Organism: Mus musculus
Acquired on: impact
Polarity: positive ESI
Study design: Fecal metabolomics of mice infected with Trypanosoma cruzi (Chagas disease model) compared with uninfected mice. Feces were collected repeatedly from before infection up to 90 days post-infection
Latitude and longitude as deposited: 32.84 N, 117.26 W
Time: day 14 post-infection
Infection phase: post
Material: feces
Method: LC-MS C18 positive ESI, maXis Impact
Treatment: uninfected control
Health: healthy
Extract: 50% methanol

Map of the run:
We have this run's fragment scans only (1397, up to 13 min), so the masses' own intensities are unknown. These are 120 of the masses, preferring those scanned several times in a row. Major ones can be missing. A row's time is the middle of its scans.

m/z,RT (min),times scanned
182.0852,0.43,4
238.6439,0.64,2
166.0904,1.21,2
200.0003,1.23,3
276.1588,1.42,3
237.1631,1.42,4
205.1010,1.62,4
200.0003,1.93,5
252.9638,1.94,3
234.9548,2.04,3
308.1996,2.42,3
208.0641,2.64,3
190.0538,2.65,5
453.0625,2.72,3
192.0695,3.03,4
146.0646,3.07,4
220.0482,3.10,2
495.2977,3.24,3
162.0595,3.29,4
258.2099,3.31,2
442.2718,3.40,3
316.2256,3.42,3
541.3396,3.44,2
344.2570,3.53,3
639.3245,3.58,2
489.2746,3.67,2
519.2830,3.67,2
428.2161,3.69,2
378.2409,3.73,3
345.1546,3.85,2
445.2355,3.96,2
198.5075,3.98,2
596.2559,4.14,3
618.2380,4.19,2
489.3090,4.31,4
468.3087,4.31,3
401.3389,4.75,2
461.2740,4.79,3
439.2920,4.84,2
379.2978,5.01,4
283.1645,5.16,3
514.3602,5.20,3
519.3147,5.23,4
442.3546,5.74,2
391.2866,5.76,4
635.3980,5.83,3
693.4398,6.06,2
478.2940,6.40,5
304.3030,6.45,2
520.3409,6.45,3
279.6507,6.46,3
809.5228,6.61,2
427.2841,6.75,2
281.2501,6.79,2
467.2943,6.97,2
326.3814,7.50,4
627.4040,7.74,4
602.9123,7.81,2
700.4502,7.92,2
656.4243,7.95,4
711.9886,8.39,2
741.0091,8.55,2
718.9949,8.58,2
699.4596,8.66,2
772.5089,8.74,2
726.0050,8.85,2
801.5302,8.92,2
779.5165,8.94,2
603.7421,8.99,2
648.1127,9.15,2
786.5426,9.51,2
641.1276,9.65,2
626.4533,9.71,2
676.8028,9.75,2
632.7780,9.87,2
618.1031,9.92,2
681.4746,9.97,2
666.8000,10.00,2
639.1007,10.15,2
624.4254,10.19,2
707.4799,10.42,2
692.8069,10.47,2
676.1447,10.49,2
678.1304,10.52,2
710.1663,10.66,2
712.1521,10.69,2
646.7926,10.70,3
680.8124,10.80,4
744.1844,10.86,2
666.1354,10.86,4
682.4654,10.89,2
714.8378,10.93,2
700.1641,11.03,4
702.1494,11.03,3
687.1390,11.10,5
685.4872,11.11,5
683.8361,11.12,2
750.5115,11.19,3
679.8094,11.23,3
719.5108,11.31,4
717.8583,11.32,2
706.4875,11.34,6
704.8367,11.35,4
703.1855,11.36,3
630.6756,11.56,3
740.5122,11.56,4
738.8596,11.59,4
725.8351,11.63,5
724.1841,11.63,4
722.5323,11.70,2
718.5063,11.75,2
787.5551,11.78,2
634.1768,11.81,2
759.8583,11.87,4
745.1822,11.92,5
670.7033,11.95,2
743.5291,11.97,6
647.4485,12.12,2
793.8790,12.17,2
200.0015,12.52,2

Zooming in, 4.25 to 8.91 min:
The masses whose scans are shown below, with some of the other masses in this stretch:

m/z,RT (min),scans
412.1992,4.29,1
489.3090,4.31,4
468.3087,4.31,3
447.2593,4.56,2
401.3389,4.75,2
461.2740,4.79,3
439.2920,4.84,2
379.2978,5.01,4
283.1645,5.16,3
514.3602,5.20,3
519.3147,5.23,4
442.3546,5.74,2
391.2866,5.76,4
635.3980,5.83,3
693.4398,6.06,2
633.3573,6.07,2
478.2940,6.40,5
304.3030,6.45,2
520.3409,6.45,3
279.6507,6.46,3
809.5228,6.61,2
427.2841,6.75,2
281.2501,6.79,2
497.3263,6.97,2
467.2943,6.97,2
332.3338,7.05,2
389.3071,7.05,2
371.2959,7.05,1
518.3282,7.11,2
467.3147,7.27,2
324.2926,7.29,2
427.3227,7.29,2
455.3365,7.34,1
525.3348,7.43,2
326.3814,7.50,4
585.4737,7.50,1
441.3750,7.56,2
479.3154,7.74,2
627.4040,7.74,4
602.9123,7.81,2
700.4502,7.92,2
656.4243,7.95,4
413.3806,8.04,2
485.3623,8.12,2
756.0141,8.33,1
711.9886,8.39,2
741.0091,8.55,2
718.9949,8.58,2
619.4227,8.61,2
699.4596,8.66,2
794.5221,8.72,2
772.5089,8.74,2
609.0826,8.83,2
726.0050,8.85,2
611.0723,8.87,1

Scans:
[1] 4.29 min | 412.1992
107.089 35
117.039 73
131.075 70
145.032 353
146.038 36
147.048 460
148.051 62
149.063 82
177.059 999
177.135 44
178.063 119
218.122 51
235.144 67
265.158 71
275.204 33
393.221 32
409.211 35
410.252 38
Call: Best ion formula, uncertain: C23H27N2O5+. The selected precursor is its M+1 isotope peak.

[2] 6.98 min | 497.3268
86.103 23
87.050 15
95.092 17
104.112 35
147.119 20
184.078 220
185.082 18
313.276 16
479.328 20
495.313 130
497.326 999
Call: Best ion formula, uncertain: C29H46NaO5+. This scan alone may not settle the call.

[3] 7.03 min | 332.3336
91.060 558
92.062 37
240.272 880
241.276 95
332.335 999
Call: Composition C23H42N+; not identified further. This scan alone may not settle the call. Much of the strong signal is not assigned to this ion.

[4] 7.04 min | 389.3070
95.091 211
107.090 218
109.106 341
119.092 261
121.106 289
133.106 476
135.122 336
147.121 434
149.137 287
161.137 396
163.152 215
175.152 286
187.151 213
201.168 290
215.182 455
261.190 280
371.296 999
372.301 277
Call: Neutral losses: H2O to 371.296. Composition C25H41O3+; not identified further. This scan alone may not settle the call. Much of the strong signal is not assigned to this ion.

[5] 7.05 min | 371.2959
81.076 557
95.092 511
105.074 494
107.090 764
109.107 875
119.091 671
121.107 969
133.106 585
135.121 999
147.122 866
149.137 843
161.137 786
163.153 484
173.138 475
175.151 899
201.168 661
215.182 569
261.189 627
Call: No formula scored well. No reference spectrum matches.

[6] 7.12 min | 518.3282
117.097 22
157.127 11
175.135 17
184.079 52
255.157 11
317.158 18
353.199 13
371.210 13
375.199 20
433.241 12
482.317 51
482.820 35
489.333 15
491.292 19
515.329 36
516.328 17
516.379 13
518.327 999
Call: Best ion formula, uncertain: C26H49NO7P+. This scan alone may not settle the call.

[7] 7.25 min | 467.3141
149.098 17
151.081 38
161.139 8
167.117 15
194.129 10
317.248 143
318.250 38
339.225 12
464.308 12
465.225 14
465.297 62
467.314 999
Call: Best ion formula, uncertain: C28H44NaO4+. This scan alone may not settle the call.

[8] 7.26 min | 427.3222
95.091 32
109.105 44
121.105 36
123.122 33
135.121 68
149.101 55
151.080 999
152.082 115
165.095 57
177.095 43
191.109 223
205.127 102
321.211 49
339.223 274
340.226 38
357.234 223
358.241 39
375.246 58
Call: Ion C28H43O3+, likely [M+H]+ of C28H42O3; structure open. Much of the strong signal is not assigned to this ion.

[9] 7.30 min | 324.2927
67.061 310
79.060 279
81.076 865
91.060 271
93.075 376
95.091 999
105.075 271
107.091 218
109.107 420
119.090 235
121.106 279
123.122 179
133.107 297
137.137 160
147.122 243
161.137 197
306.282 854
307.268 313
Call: Neutral losses: NH3 to 307.268, H2O to 306.282. Best ion formula, uncertain: C20H38NO2+. This scan alone may not settle the call. Much of the strong signal is not assigned to this ion.

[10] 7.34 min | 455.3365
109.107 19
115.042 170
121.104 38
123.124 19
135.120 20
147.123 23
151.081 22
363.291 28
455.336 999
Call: Best ion formula, uncertain: C24H48NaO6+. This scan alone may not settle the call.

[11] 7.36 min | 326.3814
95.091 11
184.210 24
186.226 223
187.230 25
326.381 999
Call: Best ion formula, uncertain: C22H48N+. This scan alone may not settle the call.

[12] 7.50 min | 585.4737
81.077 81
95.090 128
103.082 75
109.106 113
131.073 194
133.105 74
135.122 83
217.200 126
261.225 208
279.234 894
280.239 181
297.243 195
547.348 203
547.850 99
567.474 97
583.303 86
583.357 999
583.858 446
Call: Best ion formula, uncertain: C34H65O7+. This scan alone may not settle the call. Much of the strong signal is not assigned to this ion.

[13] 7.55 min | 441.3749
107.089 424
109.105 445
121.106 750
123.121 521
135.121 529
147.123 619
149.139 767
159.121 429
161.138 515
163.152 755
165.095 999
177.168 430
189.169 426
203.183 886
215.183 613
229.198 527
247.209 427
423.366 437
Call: Neutral losses: H2O to 423.366. Composition C30H49O2+; not identified further. This scan alone may not settle the call. Much of the strong signal is not assigned to this ion.

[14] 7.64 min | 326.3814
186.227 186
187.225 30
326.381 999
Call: Best ion formula, uncertain: C22H48N+. This scan alone may not settle the call.

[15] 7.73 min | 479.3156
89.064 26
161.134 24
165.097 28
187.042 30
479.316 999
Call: Best ion formula, uncertain: C29H44NaO4+. This scan alone may not settle the call.

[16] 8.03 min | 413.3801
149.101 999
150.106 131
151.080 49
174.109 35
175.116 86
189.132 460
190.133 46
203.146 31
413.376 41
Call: Best ion formula, uncertain: C29H49O+. This scan alone may not settle the call. Much of the strong signal is not assigned to this ion.

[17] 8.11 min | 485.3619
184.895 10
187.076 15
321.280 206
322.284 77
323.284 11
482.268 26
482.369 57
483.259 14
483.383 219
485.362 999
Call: Best ion formula, uncertain: C29H50NaO4+. Another ion of the same compound would help confirm this.

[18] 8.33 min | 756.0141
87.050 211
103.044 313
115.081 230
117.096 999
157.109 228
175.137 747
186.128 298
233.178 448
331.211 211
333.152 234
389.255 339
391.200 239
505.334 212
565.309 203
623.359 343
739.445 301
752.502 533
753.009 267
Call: Small ions: 157.109 C6H13N4O+. No formula scored well. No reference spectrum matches.

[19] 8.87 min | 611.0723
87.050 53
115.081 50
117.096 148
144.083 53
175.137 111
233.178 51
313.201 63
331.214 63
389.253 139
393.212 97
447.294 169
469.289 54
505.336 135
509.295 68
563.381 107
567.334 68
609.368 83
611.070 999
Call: Small ions: 144.083 C10H10N+. No formula scored well. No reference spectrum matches.

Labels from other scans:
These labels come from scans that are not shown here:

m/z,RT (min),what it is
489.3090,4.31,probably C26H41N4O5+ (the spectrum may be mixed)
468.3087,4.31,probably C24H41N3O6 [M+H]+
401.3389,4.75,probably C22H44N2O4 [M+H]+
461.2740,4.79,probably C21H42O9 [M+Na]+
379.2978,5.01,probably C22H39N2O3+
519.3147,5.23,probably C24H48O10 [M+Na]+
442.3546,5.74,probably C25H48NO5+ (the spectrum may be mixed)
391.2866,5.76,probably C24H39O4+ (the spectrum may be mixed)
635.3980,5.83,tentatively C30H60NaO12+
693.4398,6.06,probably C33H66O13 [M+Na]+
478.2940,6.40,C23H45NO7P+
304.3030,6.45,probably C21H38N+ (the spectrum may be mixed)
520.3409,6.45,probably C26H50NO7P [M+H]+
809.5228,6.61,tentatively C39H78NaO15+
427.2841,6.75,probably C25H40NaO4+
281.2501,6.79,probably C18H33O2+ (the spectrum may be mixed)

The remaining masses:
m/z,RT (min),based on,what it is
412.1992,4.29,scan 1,perhaps an isotope peak of C23H27N2O5+
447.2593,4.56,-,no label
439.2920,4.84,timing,probably [M+H]+ of the molecule that gives 461.2740 (C21H42O9)
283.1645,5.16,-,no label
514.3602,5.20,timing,probably [M+NH4]+ of the molecule that gives 519.3147 (C24H48O10)
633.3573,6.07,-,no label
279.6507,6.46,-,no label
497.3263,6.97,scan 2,tentatively C29H46NaO5+
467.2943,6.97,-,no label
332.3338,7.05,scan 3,probably C23H42N+ (the spectrum may be mixed)
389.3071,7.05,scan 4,probably C25H41O3+ (the spectrum may be mixed)
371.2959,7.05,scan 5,no label
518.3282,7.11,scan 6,"tentatively C26H49NO7P+, in a PEG-type series, so probably a contaminant"
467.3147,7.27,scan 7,tentatively C28H44NaO4+
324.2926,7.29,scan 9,tentatively C20H38NO2+ (the spectrum may be mixed)
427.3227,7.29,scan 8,probably C28H42O3 [M+H]+ (the spectrum may be mixed)
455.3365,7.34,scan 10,tentatively C24H48NaO6+
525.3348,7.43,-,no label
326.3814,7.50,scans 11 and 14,tentatively C22H48N+
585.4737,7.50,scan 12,tentatively C34H65O7+ (the spectrum may be mixed)
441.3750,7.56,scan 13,probably C30H49O2+ (the spectrum may be mixed)
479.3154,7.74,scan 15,tentatively C29H44NaO4+
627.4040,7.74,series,"probably a PEG-type polymer or detergent, in a series with steps of C2H4O"
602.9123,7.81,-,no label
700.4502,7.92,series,"probably a PEG-type polymer or detergent, in a series with steps of C2H4O"
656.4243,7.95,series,"probably a PEG-type polymer or detergent, in a series with steps of C2H4O"
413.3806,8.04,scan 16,tentatively C29H49O+ (the spectrum may be mixed)
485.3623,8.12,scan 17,tentatively C29H50NaO4+
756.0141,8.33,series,"probably a PEG-type polymer or detergent, in a series with steps of C2H4O"
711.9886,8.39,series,"probably a PEG-type polymer or detergent, in a series with steps of C2H4O"
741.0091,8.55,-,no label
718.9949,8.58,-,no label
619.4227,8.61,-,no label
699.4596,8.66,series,"probably a PEG-type polymer or detergent, in a series with steps of C2H4O"
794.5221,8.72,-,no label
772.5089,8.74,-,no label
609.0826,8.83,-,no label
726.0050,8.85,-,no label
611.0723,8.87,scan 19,no label

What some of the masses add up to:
- At 4.79 min, 2 masses probably come from one molecule, C21H42O9: 461.2740 [M+Na]+ and 439.2920 [M+H]+.
- At 5.23 min, 2 masses probably come from one molecule, C24H48O10: 519.3147 [M+Na]+ and 514.3602 [M+NH4]+.